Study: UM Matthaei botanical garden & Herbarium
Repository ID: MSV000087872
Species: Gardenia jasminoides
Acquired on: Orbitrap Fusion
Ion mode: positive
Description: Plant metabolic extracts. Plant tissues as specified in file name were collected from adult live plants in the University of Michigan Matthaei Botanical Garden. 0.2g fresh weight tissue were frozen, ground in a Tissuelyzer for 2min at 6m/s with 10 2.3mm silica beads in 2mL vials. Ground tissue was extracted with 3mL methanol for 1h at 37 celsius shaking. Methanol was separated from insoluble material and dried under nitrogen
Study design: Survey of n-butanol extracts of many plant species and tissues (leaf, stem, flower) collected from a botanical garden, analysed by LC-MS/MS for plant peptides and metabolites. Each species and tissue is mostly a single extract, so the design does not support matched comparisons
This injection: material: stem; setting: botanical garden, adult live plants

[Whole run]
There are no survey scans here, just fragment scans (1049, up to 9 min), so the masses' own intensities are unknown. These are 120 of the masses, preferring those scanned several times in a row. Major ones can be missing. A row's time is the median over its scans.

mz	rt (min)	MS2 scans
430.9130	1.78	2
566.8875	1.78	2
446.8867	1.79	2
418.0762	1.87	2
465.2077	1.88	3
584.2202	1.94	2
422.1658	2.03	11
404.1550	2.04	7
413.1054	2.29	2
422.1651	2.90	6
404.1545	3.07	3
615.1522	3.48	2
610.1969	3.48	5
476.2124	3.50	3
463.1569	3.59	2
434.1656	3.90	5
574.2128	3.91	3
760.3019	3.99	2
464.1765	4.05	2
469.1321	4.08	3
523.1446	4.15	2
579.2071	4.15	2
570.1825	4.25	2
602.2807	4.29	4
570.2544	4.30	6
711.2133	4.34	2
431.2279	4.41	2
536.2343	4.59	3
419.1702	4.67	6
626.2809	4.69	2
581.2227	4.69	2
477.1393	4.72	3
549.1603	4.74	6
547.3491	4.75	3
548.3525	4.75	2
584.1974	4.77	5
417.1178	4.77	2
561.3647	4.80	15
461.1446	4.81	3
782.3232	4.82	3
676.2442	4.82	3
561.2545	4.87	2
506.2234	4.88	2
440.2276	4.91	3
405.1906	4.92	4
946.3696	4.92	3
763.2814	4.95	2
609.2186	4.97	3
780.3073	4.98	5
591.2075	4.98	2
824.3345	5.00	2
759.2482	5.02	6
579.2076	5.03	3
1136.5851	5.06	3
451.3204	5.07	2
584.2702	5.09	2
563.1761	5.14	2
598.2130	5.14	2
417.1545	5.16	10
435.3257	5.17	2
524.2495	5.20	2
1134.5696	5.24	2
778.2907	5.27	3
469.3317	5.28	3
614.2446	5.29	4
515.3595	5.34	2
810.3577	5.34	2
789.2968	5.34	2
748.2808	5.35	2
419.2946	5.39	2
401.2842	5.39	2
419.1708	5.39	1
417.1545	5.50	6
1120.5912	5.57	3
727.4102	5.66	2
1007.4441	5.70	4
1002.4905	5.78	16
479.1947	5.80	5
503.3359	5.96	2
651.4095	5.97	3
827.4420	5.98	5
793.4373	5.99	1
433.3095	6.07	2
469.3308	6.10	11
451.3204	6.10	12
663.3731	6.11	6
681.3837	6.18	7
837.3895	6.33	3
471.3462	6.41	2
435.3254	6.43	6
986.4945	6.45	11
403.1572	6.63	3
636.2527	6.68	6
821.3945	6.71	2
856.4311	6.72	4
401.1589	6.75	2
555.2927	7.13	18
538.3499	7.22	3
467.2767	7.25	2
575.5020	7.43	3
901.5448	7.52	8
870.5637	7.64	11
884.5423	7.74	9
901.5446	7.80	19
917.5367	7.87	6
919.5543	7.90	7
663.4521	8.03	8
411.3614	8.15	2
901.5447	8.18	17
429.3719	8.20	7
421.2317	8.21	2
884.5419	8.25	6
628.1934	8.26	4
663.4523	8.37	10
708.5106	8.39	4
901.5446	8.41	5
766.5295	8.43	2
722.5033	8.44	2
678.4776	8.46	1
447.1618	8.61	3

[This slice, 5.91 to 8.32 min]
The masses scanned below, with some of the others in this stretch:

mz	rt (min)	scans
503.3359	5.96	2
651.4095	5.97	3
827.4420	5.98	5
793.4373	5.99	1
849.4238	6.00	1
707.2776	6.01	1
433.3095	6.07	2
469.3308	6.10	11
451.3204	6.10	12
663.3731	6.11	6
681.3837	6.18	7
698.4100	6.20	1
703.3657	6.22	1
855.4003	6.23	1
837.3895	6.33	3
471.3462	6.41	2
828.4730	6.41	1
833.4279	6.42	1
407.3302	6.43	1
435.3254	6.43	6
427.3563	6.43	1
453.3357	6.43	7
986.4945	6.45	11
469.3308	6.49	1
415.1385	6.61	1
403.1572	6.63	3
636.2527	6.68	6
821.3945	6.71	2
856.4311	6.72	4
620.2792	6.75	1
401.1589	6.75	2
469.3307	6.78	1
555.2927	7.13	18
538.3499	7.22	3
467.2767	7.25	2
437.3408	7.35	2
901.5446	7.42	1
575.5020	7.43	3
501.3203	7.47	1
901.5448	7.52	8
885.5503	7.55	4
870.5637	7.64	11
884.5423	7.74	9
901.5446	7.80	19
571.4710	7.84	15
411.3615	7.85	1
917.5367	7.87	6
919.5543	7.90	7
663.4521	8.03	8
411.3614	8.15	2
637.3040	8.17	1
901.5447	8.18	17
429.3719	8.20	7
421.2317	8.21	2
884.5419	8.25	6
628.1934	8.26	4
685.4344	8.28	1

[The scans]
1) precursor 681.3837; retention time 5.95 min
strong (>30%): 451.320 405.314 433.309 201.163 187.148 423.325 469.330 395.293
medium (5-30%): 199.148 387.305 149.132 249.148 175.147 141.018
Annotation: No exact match. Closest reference: 3-(Hexopyranosyloxy)-2,6,23-trihydroxyolean-12-en-28-oic acid, CC1(C)CCC2(C(=O)O)CCC3(C)C(=CCC4C5(C)CC(O)C(OC6OC(CO)C(O)C(O)C6O)C(C)(CO)C5C(O)CC43C)C2C1 ([M+H]+ 667.4052), shifted by +13.9793 (+O -H2). 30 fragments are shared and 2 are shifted. Likely C36H56O12, observed as [M+H]+. The link is tentative.
Assigned peaks: 451.320 C30H43O3+; 423.325 C29H43O2+; 405.314 C29H41O+; 249.148 C15H21O3+; 201.163 C15H21+; 199.148 C15H19+; 187.148 C14H19+; 175.147 C13H19+; 149.132 C11H17+

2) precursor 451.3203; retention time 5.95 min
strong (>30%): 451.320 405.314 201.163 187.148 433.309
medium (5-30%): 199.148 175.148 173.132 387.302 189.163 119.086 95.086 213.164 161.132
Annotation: Ion formula C30H43O3+; adduct and structure open.
Assigned peaks: 451.320 precursor; 433.309 C30H41O2+; 405.314 C29H41O+; 387.302 C29H39+; 213.164 C16H21+; 201.163 C15H21+; 199.148 C15H19+; 189.163 C14H21+; 187.148 C14H19+; 175.148 C13H19+; 173.132 C13H17+; 161.132 C12H17+; 119.086 C9H11+; 95.086 C7H11+

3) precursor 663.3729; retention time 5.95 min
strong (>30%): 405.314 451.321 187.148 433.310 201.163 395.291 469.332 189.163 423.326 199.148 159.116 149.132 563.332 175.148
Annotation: Elutes with scan 1, and the two masses fit one molecule, C36H56O12, as [M+H]+ there and [M+H-H2O]+ here. That would make the ion C36H55O11+.
Assigned peaks: 469.332 C30H45O4+; 451.321 C30H43O3+; 433.310 C30H41O2+; 423.326 C29H43O2+; 405.314 C29H41O+; 201.163 C15H21+; 199.148 C15H19+; 189.163 C14H21+; 187.148 C14H19+; 175.148 C13H19+; 159.116 C12H15+; 149.132 C11H17+

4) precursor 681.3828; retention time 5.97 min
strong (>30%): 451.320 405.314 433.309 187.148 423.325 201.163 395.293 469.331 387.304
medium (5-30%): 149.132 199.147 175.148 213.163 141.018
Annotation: Ion C36H57O12+, likely [M+H]+ of C36H56O12; structure open.
Assigned peaks: 469.331 C30H45O4+; 451.320 C30H43O3+; 423.325 C29H43O2+; 405.314 C29H41O+; 395.293 C27H39O2+; 213.163 C16H21+; 201.163 C15H21+; 199.147 C15H19+; 187.148 C14H19+; 175.148 C13H19+; 149.132 C11H17+; 141.018 C6H5O4+

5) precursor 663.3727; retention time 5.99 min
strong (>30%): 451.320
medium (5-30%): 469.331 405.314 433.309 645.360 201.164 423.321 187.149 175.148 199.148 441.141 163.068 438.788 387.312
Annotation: Elutes with scan 1, and together they fit one molecule, C36H56O12, as [M+H]+ there and [M+H-H2O]+ here. The ion is then C36H55O11+.
Possible structures for C36H54O11 [M+H]+ (probability): 19% CC1(C)CCC2(C(=O)O)C(O)CC3(C)C(=CCC4C5(C)CCC(OC6OC(C(=O)O)C(O)C(O)C6O)C(C)(C=O)C5CCC43C)C2C1; 9% CC1CCC2(C(=O)O)CCC3(C)C(=CCC4C5(C)CCC(OC6OC(C(=O)O)C(O)C(O)C6O)C(C)(C=O)C5CCC43C)C2C1(C)O; 72% not listed
Assigned peaks: 645.360 C36H53O10+; 469.331 C30H45O4+; 451.320 C30H43O3+; 441.141 C20H25O11+; 433.309 C30H41O2+; 405.314 C29H41O+; 387.312 C22H43O5+; 201.164 C15H21+; 199.148 C15H19+; 187.149 C14H19+; 175.148 C13H19+

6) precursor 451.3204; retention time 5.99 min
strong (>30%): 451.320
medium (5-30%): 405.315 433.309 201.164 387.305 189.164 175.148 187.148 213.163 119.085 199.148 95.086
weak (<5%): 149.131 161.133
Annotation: Ion formula C30H43O3+; adduct and structure open. Likely class: Prenol lipids.
Assigned peaks: 451.320 precursor; 433.309 C30H41O2+; 405.315 C29H41O+; 387.305 C29H39+; 213.163 C16H21+; 201.164 C15H21+; 199.148 C15H19+; 189.164 C14H21+; 187.148 C14H19+; 175.148 C13H19+; 161.133 C12H17+; 119.085 C9H11+; 95.086 C7H11+

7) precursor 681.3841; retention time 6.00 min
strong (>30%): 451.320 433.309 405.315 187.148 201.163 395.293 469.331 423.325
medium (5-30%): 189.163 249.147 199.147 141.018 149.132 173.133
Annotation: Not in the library, but it fragments like 3-(Hexopyranosyloxy)-2,6,23-trihydroxyolean-12-en-28-oic acid (CC1(C)CCC2(C(=O)O)CCC3(C)C(=CCC4C5(C)CC(O)C(OC6OC(CO)C(O)C(O)C6O)C(C)(CO)C5C(O)CC43C)C2C1) offset by +13.9793 = +O -H2. 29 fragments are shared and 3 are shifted. Ion C36H57O12+, neutral C36H56O12. The formula is firmer than the structure.
Assigned peaks: 469.331 C30H45O4+; 451.320 C30H43O3+; 423.325 C29H43O2+; 405.315 C29H41O+; 249.147 C15H21O3+; 201.163 C15H21+; 199.147 C15H19+; 189.163 C14H21+; 187.148 C14H19+; 173.133 C13H17+; 149.132 C11H17+

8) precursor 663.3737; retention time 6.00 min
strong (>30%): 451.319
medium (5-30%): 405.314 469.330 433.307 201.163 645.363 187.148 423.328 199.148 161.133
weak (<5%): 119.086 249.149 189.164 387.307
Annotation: Comes out with scan 1, and together they fit one molecule, C36H56O12, as [M+H]+ there and [M+H-H2O]+ here. That would make the ion C36H55O11+.
Assigned peaks: 645.363 C36H53O10+; 469.330 C30H45O4+; 451.319 C30H43O3+; 433.307 C30H41O2+; 405.314 C29H41O+; 249.149 C15H21O3+; 201.163 C15H21+; 199.148 C15H19+; 189.164 C14H21+; 187.148 C14H19+; 161.133 C12H17+; 119.086 C9H11+

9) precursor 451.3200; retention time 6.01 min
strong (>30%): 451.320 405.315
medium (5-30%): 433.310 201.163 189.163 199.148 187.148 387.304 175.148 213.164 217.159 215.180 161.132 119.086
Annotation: Level 3: C30H42O3 | [M+H]+ | Dysolenticin B or isomer | CC(C)=CC1C=C(C2CCC3(C)C4=CCC5C(C)(C)C(=O)CCC5(C)C4CCC23C)C(=O)O1.
Assigned peaks: 451.320 precursor; 433.310 C30H41O2+; 405.315 C29H41O+; 387.304 C29H39+; 217.159 C15H21O+; 215.180 C16H23+; 213.164 C16H21+; 201.163 C15H21+; 199.148 C15H19+; 189.163 C14H21+; 187.148 C14H19+; 175.148 C13H19+; 161.132 C12H17+; 119.086 C9H11+

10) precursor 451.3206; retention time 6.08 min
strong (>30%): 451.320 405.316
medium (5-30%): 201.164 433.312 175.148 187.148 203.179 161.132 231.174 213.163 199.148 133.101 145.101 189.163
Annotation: Ion formula C30H43O3+; adduct and structure open. Likely class: Prenol lipids.
Assigned peaks: 451.320 precursor; 405.316 C29H41O+; 231.174 C16H23O+; 213.163 C16H21+; 203.179 C15H23+; 201.164 C15H21+; 199.148 C15H19+; 189.163 C14H21+; 187.148 C14H19+; 175.148 C13H19+; 161.132 C12H17+; 145.101 C11H13+; 133.101 C10H13+

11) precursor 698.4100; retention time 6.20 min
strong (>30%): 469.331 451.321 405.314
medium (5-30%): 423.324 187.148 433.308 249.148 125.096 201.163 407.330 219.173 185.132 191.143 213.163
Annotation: This mass peaks at the same time as that of scan 1, and the two masses fit one molecule, C36H56O12, as [M+H]+ there and [M+NH4]+ here. The ion is then C36H60NO12+.
Assigned peaks: 469.331 C30H45O4+; 423.324 C29H43O2+; 407.330 C29H43O+; 249.148 C15H21O3+; 219.173 C15H23O+; 213.163 C16H21+; 201.163 C15H21+; 191.143 C13H19O+; 187.148 C14H19+; 185.132 C14H17+; 125.096 C8H13O+

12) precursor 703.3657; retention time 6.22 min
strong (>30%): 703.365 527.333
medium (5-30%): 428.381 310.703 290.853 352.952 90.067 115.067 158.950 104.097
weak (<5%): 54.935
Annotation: This mass peaks at the same time as that of scan 1, and together they fit one molecule, C36H56O12, as [M+H]+ there and [M+Na]+ here. The ion is then C36H56NaO12+.
Assigned peaks: 703.365 precursor; 527.333 C30H48NaO6+

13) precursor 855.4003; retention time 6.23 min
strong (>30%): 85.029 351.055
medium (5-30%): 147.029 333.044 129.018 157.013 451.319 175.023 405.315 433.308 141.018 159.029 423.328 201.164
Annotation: Low-mass fragments fit 85.029 C4H5O2+. No confident formula. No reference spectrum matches.

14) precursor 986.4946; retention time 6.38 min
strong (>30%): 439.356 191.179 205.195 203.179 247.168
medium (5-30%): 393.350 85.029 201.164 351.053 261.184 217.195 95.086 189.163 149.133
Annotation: Tentatively COC(=O)COC1OC2C(O)C(OC3CCC4(C)C(CCC5(C)C4CC=C4C6CC(C)(C)CCC6(C(=O)OC6OC(CO)C(O)C(O)C6O)CCC45C)C3(C)C)OC(C(=O)O)C2OC1(O)C(=O)O or a related isomer (C48H72O20, [M+NH4]+).
Assigned peaks: 439.356 C30H47O2+; 393.350 C29H45+; 261.184 C17H25O2+; 247.168 C16H23O2+; 217.195 C16H25+; 205.195 C15H25+; 203.179 C15H23+; 201.164 C15H21+; 191.179 C14H23+; 189.163 C14H21+; 149.133 C11H17+; 95.086 C7H11+; 85.029 C4H5O2+

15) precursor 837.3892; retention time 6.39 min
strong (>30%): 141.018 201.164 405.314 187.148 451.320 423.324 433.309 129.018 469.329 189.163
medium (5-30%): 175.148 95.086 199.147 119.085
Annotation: Ion C42H61O17+, likely [M+H]+ of C42H60O17; structure open.
Assigned peaks: 469.329 C30H45O4+; 451.320 C30H43O3+; 433.309 C30H41O2+; 423.324 C29H43O2+; 405.314 C29H41O+; 201.164 C15H21+; 199.147 C15H19+; 189.163 C14H21+; 187.148 C14H19+; 175.148 C13H19+; 141.018 C6H5O4+; 129.018 C5H5O4+; 119.085 C9H11+; 95.086 C7H11+

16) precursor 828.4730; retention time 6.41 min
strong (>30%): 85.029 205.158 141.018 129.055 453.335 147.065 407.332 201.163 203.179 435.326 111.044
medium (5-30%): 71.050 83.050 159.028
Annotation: Ion C42H70NO15+, likely [M+NH4]+ of C42H66O15; structure open.
Assigned peaks: 453.335 C30H45O3+; 435.326 C30H43O2+; 407.332 C29H43O+; 205.158 C14H21O+; 203.179 C15H23+; 201.163 C15H21+; 159.028 C6H7O5+; 147.065 C6H11O4+; 141.018 C6H5O4+; 129.055 C6H9O3+; 111.044 C6H7O2+; 85.029 C4H5O2+; 83.050 C5H7O+; 71.050 C4H7O+

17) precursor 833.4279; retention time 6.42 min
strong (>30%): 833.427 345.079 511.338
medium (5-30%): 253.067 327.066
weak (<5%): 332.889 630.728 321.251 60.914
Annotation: Elutes with scan 16, and together they fit one molecule, C42H66O15, as [M+NH4]+ there and [M+Na]+ here. The ion is then C42H66NaO15+.
Assigned peaks: 833.427 precursor; 345.079 C12H18NaO10+; 327.066 C21H11O4+; 253.067 C10H14NaO6+

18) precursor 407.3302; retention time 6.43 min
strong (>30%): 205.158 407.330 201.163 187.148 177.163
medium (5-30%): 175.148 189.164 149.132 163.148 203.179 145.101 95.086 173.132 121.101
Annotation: Ion formula C29H43O+; adduct and structure open.
Assigned peaks: 407.330 precursor; 205.158 C14H21O+; 203.179 C15H23+; 201.163 C15H21+; 189.164 C14H21+; 187.148 C14H19+; 177.163 C13H21+; 175.148 C13H19+; 173.132 C13H17+; 163.148 C12H19+; 149.132 C11H17+; 145.101 C11H13+; 121.101 C9H13+; 95.086 C7H11+

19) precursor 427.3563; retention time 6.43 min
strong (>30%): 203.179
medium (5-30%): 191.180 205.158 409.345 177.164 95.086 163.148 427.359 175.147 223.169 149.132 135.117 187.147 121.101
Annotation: Ion formula C29H47O2+; adduct and structure open.
Assigned peaks: 427.359 precursor; 409.345 C29H45O+; 223.169 C14H23O2+; 205.158 C14H21O+; 203.179 C15H23+; 191.180 C14H23+; 187.147 C14H19+; 177.164 C13H21+; 175.147 C13H19+; 163.148 C12H19+; 149.132 C11H17+; 135.117 C10H15+; 121.101 C9H13+; 95.086 C7H11+

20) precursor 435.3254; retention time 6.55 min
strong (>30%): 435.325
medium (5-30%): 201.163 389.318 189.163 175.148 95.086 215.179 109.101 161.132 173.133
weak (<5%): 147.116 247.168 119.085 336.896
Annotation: Ion formula C30H43O2+; adduct and structure open.
Assigned peaks: 435.325 precursor; 389.318 C29H41+; 247.168 C16H23O2+; 215.179 C16H23+; 201.163 C15H21+; 189.163 C14H21+; 175.148 C13H19+; 173.133 C13H17+; 161.132 C12H17+; 147.116 C11H15+; 119.085 C9H11+; 109.101 C8H13+; 95.086 C7H11+

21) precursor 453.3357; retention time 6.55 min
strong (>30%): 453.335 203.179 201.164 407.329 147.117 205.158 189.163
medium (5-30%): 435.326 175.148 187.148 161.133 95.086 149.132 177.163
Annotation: Ion formula C30H45O3+; adduct and structure open. Likely class: Prenol lipids.
Assigned peaks: 453.335 precursor; 435.326 C30H43O2+; 407.329 C29H43O+; 205.158 C14H21O+; 203.179 C15H23+; 201.164 C15H21+; 189.163 C14H21+; 187.148 C14H19+; 177.163 C13H21+; 175.148 C13H19+; 161.133 C12H17+; 149.132 C11H17+; 147.117 C11H15+; 95.086 C7H11+

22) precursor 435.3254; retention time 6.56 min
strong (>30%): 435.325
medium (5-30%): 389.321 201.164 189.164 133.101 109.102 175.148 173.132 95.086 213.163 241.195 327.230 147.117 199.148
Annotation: Ion formula C30H43O2+; adduct and structure open.
Assigned peaks: 435.325 precursor; 389.321 C29H41+; 327.230 C22H31O2+; 241.195 C18H25+; 213.163 C16H21+; 201.164 C15H21+; 199.148 C15H19+; 189.164 C14H21+; 175.148 C13H19+; 173.132 C13H17+; 147.117 C11H15+; 133.101 C10H13+; 109.102 C8H13+; 95.086 C7H11+

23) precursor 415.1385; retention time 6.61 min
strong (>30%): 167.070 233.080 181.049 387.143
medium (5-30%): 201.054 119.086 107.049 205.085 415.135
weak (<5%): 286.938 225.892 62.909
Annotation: Ion formula C22H23O8+; adduct and structure open.
Assigned peaks: 415.135 precursor; 387.143 C21H23O7+; 233.080 C13H13O4+; 205.085 C12H13O3+; 201.054 C12H9O3+; 181.049 C9H9O4+; 167.070 C9H11O3+; 119.086 C9H11+; 107.049 C7H7O+

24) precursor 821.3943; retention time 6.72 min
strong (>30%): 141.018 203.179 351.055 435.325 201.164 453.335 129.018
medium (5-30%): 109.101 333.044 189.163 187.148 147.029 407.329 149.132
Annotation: Ion C42H61O16+, likely [M+H]+ of C42H60O16; structure open.
Assigned peaks: 453.335 C30H45O3+; 435.325 C30H43O2+; 407.329 C29H43O+; 351.055 C12H15O12+; 333.044 C12H13O11+; 203.179 C15H23+; 201.164 C15H21+; 189.163 C14H21+; 187.148 C14H19+; 149.132 C11H17+; 147.029 C5H7O5+; 141.018 C6H5O4+; 129.018 C5H5O4+; 109.101 C8H13+

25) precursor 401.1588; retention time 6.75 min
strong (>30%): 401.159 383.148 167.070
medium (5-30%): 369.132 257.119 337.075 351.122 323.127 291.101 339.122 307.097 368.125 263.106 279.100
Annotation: Ion C22H25O7+, likely [M+H]+ of C22H24O7; structure open.
Assigned peaks: 401.159 precursor; 383.148 C22H23O6+; 369.132 C21H21O6+; 368.125 C21H20O6+•; 351.122 C21H19O5+; 339.122 C20H19O5+; 323.127 C20H19O4+; 307.097 C19H15O4+; 291.101 C19H15O3+; 279.100 C18H15O3+; 263.106 C18H15O2+; 167.070 C9H11O3+

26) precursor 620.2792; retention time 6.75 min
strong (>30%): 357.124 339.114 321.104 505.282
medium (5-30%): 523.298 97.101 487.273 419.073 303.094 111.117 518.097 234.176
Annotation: Low-mass fragments fit 111.117 C8H15+, 97.101 C7H13+. No confident formula. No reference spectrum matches.

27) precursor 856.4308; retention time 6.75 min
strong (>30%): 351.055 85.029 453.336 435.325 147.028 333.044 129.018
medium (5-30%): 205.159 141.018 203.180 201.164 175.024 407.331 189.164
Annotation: Ion C42H66NO17+, likely [M+NH4]+ of C42H62O17; structure open.
Assigned peaks: 453.336 C30H45O3+; 435.325 C30H43O2+; 407.331 C29H43O+; 351.055 C12H15O12+; 333.044 C12H13O11+; 205.159 C14H21O+; 203.180 C15H23+; 201.164 C15H21+; 189.164 C14H21+; 175.024 C6H7O6+; 147.028 C5H7O5+; 141.018 C6H5O4+; 129.018 C5H5O4+; 85.029 C4H5O2+

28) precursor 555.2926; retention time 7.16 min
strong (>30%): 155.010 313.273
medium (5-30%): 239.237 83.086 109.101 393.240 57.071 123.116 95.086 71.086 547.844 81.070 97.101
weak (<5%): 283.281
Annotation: Likely the lipid LPI 16:0 (C25H49O12P, [M+H-H2O]+).
Assigned peaks: 393.240 C19H38O6P+; 313.273 C19H37O3+; 239.237 C16H31O+; 155.010 C3H8O5P+; 123.116 C9H15+; 109.101 C8H13+; 97.101 C7H13+; 95.086 C7H11+; 83.086 C6H11+; 81.070 C6H9+; 71.086 C5H11+; 57.071 C4H9+

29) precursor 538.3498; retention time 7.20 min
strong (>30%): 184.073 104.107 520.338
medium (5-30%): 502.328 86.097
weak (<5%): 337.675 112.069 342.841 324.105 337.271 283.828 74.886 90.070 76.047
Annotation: Likely the lipid LPC 18:1;O (C26H52NO8P, [M+H]+).
Assigned peaks: 520.338 C26H51NO7P+; 502.328 C26H49NO6P+; 184.073 C5H15NO4P+; 104.107 C5H14NO+; 86.097 C5H12N+

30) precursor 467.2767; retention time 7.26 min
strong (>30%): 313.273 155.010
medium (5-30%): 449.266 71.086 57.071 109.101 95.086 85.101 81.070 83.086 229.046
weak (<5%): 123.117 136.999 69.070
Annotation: Tentative composition C22H44O8P+. Likely class: Glycerophospholipids.
Assigned peaks: 449.266 C22H42O7P+; 313.273 C19H37O3+; 229.046 C6H14O7P+; 155.010 C3H8O5P+; 136.999 C3H6O4P+; 123.117 C9H15+; 109.101 C8H13+; 95.086 C7H11+; 85.101 C6H13+; 83.086 C6H11+; 81.070 C6H9+; 71.086 C5H11+; 69.070 C5H9+; 57.071 C4H9+

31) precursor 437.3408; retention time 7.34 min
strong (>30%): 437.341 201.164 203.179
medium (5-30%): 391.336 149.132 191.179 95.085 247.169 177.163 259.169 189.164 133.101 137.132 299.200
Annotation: Ion formula C30H45O2+; adduct and structure open.
Assigned peaks: 437.341 precursor; 391.336 C29H43+; 299.200 C20H27O2+; 259.169 C17H23O2+; 247.169 C16H23O2+; 203.179 C15H23+; 201.164 C15H21+; 191.179 C14H23+; 189.164 C14H21+; 177.163 C13H21+; 149.132 C11H17+; 137.132 C10H17+; 133.101 C10H13+; 95.085 C7H11+

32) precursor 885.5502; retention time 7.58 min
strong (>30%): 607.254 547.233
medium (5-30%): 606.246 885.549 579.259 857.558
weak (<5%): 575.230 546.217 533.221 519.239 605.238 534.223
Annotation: Tentatively Pheophytin-b, C=Cc1c(C)c2cc3nc(c4c5[nH]c(cc6nc(cc1[nH]2)C(C=O)=C6CC)c(C)c5C(=O)C4C(=O)OC)C(CCC(=O)OCC=C(C)CCCC(C)CCCC(C)CCCC(C)C)C3C or a related isomer (C55H72N4O6, [M+H]+).
Assigned peaks: 885.549 precursor; 857.558 C54H73N4O5+; 607.254 C35H35N4O6+; 606.246 C35H34N4O6+•; 579.259 C34H35N4O5+; 547.233 C33H31N4O4+

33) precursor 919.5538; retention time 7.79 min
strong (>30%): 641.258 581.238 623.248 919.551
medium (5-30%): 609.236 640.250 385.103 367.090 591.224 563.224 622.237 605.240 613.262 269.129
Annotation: Ion C55H75N4O8+, likely [M+H]+ of C55H74N4O8; structure open. This scan alone may not settle the call.
Possible structures for C55H74N4O8 [M+H]+ (probability): 9% CCC1=C(C=O)c2cc3[nH]c(cc4nc(c5c6[nH]c(cc1n2)c(C)c6C(=O)C5C(=O)OC)C(CCC(=O)OCC=C(C)CCCC(C)CCCC(C)CCCC(C)C)C4C)c(C)c3C(O)CO (in silico); 4% CCC1=C(C)C2=CC3=NC(=C(C)C3=C(C)O)C=C3NC(=C4C5=NC(=CC1=N2)C(C)=C5C(=O)OC4(O)C(=O)OC)C(CCC(=O)OCC=C(C)CCCC(C)CCCC(C)CCCC(C)C)C3C; 87% not listed
Assigned peaks: 919.551 precursor; 641.258 C35H37N4O8+; 640.250 C35H36N4O8+•; 623.248 C35H35N4O7+; 613.262 C34H37N4O7+; 609.236 C34H33N4O7+; 605.240 C35H33N4O6+; 591.224 C34H31N4O6+; 581.238 C33H33N4O6+; 563.224 C30H33N3O8+•; 385.103 C19H17N2O7+; 367.090 C14H15N4O8+; 269.129 C16H17N2O2+

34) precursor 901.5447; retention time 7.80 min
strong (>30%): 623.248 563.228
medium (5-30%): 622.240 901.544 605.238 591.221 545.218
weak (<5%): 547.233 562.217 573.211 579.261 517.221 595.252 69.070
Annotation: Tentatively C=CC1=C(C)C2=NC1=CC1=NC(=C(CC)C1=CO)C=c1[nH]c3c(c1C)C(=O)C(O)(C(=O)OC)C=3C1=NC(=C2)C(C)C1CCC(=O)OCC=C(C)CCCC(C)CCCC(C)CCCC(C)C or a related isomer (C55H72N4O7, [M+H]+).
Assigned peaks: 901.544 precursor; 623.248 C35H35N4O7+; 622.240 C35H34N4O7+•; 605.238 C35H33N4O6+; 591.221 C34H31N4O6+; 563.228 C33H31N4O5+; 547.233 C33H31N4O4+; 545.218 C33H29N4O4+

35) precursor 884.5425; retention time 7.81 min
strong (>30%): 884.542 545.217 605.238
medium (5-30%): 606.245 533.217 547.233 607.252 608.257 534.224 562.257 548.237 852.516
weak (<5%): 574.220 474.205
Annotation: Tentative composition C55H71N4O6+. What was isolated is the M+1 isotope of that ion.

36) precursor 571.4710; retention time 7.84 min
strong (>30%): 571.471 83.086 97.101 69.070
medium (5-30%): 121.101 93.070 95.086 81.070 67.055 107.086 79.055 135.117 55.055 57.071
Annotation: Tentative composition C37H63O4+.
Assigned peaks: 571.471 precursor; 135.117 C10H15+; 121.101 C9H13+; 107.086 C8H11+; 97.101 C7H13+; 95.086 C7H11+; 93.070 C7H9+; 83.086 C6H11+; 81.070 C6H9+; 79.055 C6H7+; 69.070 C5H9+; 67.055 C5H7+; 57.071 C4H9+; 55.055 C4H7+

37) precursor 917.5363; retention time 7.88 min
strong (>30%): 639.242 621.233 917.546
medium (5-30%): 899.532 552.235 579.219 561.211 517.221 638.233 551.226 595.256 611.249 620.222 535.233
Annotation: Tentative composition C54H77O12+. Another ion of the same compound would help confirm this.
Assigned peaks: 917.546 precursor; 899.532 C54H75O11+; 639.242 C34H39O12+; 638.233 C34H38O12+•; 621.233 C34H37O11+; 611.249 C33H39O11+; 595.256 C33H39O10+; 579.219 C32H35O10+; 561.211 C32H33O9+; 552.235 C31H36O9+•; 551.226 C31H35O9+; 535.233 C31H35O8+; 517.221 C31H33O7+

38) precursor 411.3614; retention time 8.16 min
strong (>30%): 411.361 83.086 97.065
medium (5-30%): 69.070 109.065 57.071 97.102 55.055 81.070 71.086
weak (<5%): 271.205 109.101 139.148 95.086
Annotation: Tentatively Stigmasta-4,22-dien-3-one, CCC(C=CC(C)C1CCC2C3CCC4=CC(=O)CCC4(C)C3CCC12C)C(C)C (C29H46O, [M+H]+).
Possible structures for C29H46O [M+H]+ (probability): 59% Stigmasta-4,22-dien-3-one, CCC(C=CC(C)C1CCC2C3CCC4=CC(=O)CCC4(C)C3CCC12C)C(C)C; 41% not listed
Assigned peaks: 411.361 precursor; 271.205 C19H27O+; 109.101 C8H13+; 109.065 C7H9O+; 97.102 C7H13+; 97.065 C6H9O+; 83.086 C6H11+; 81.070 C6H9+; 71.086 C5H11+; 69.070 C5H9+; 57.071 C4H9+; 55.055 C4H7+

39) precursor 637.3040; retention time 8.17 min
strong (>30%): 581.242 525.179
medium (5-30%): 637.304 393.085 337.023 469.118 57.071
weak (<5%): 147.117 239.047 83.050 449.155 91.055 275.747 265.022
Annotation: Ion C37H41N4O6+, likely [M+H]+ of C37H40N4O6; structure open. This scan alone may not settle the call.
Possible structures for C37H40N4O6 [M+H]+ (probability): 19% C=Cc1c(C)c2cc3nc(c(CC(=O)OC)c4nc(cc5[nH]c(cc1[nH]2)c(C)c5CC)C(C)=C4C(=O)OC)C(=CCC(=O)OC)C3C; 81% not listed
Assigned peaks: 637.304 precursor; 581.242 C33H33N4O6+; 393.085 C24H13N2O4+; 147.117 C11H15+; 57.071 C4H9+

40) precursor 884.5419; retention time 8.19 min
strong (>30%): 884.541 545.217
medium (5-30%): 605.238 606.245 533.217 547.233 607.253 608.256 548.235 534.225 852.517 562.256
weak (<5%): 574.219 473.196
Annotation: Tentative composition C55H71N4O6+. What was isolated is the M+1 isotope of that ion.

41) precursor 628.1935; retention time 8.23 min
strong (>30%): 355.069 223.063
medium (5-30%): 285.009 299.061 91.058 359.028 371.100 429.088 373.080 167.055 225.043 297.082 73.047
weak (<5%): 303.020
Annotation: Likely siloxane background ion.

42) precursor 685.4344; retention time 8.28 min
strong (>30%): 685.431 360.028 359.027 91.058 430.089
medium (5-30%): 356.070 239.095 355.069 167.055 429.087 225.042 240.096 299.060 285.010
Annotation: Ion formula C42H63NaO4P+; adduct and structure open. Another ion of the same compound would help confirm this.

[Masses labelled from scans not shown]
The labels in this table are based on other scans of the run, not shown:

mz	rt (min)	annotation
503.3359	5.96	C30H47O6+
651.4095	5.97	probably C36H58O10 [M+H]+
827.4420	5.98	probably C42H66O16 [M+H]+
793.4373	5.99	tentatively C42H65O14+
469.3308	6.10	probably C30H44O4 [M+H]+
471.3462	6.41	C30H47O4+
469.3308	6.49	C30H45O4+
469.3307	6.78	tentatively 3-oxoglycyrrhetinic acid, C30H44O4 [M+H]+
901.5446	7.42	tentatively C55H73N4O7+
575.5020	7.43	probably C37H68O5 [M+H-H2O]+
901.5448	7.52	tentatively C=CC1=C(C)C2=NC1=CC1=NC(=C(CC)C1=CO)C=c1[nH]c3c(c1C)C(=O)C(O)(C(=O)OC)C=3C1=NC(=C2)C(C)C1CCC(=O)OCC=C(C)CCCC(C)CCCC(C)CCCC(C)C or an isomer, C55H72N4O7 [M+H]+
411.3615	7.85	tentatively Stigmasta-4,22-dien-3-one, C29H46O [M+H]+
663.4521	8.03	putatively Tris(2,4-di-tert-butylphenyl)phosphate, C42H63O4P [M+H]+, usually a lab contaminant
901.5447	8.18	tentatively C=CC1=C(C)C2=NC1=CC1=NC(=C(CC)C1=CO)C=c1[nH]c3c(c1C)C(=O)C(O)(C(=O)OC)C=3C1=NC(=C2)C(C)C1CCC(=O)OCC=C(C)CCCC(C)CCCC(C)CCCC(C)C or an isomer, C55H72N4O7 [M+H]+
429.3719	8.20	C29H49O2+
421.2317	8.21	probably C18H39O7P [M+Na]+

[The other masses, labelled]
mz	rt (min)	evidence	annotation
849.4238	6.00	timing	probably [M+Na]+ of the molecule that gives 827.4420 (C42H66O16)
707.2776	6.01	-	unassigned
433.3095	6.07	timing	probably [M+H-H2O]+ of the molecule that gives 451.3204 (tentatively Dysolenticin B or an isomer)
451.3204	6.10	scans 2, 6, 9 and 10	tentatively Dysolenticin B or an isomer, C30H42O3 [M+H]+
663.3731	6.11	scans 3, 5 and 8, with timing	probably [M+H-H2O]+ of the molecule that gives 681.3837 (C36H56O12)
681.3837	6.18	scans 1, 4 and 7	probably C36H56O12 [M+H]+
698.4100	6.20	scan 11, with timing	probably [M+NH4]+ of the molecule that gives 681.3837 (C36H56O12)
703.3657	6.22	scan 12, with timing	probably [M+Na]+ of the molecule that gives 681.3837 (C36H56O12)
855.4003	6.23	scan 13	unassigned
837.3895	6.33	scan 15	probably C42H60O17 [M+H]+
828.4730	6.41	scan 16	probably C42H66O15 [M+NH4]+
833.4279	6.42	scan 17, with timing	probably [M+Na]+ of the molecule that gives 828.4730 (C42H66O15)
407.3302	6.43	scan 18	C29H43O+
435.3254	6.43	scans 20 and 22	C30H43O2+
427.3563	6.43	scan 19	C29H47O2+
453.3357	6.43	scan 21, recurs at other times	C30H45O3+ (perhaps background, or a peak's tail)
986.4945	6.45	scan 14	tentatively COC(=O)COC1OC2C(O)C(OC3CCC4(C)C(CCC5(C)C4CC=C4C6CC(C)(C)CCC6(C(=O)OC6OC(CO)C(O)C(O)C6O)CCC45C)C3(C)C)OC(C(=O)O)C2OC1(O)C(=O)O or an isomer, C48H72O20 [M+NH4]+
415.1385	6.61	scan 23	C22H23O8+
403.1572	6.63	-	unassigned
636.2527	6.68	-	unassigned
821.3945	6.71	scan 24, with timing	probably [M+H-H2O]+ of the molecule that gives 856.4311 (C42H62O17)
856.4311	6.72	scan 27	probably C42H62O17 [M+NH4]+
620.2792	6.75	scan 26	unassigned
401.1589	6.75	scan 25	probably C22H24O7 [M+H]+
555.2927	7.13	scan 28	likely LPI 16:0, C25H49O12P [M+H-H2O]+
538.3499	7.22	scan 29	likely LPC 18:1;O, C26H52NO8P [M+H]+
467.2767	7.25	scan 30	tentatively C22H44O8P+
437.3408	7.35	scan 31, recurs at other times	C30H45O2+ (perhaps background, or a peak's tail)
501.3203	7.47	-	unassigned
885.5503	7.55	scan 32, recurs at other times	tentatively Pheophytin-b or an isomer, C55H72N4O6 [M+H]+ (perhaps background, or a peak's tail)
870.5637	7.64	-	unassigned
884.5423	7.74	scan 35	perhaps an isotope peak of C55H71N4O6+
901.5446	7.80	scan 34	tentatively C=CC1=C(C)C2=NC1=CC1=NC(=C(CC)C1=CO)C=c1[nH]c3c(c1C)C(=O)C(O)(C(=O)OC)C=3C1=NC(=C2)C(C)C1CCC(=O)OCC=C(C)CCCC(C)CCCC(C)CCCC(C)C or an isomer, C55H72N4O7 [M+H]+
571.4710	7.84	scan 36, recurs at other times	tentatively C37H63O4+ (perhaps background, or a peak's tail)
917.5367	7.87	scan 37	tentatively C54H77O12+
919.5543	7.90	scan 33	probably C55H74N4O8 [M+H]+
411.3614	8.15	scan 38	tentatively Stigmasta-4,22-dien-3-one, C29H46O [M+H]+
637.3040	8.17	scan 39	probably C37H40N4O6 [M+H]+
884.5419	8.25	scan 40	perhaps an isotope peak of C55H71N4O6+
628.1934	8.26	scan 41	probably a siloxane background ion
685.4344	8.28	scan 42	probably C42H63NaO4P+

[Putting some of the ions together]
- At 5.98 min, 2 masses probably come from one molecule, C42H66O16: 827.4420 [M+H]+ and 849.4238 [M+Na]+.
- At 6.10 min, 2 masses probably come from one molecule, tentatively Dysolenticin B or an isomer (C30H42O3): 451.3204 [M+H]+ and 433.3095 [M+H-H2O]+.
- At 6.18 min, 4 masses probably come from one molecule, C36H56O12: 681.3837 [M+H]+, 703.3657 [M+Na]+, 698.4100 [M+NH4]+ and 663.3731 [M+H-H2O]+.
- At 6.41 min, 2 masses probably come from one molecule, C42H66O15: 828.4730 [M+NH4]+ and 833.4279 [M+Na]+.
- At 6.72 min, 2 masses probably come from one molecule, C42H62O17: 856.4311 [M+NH4]+ and 821.3945 [M+H-H2O]+.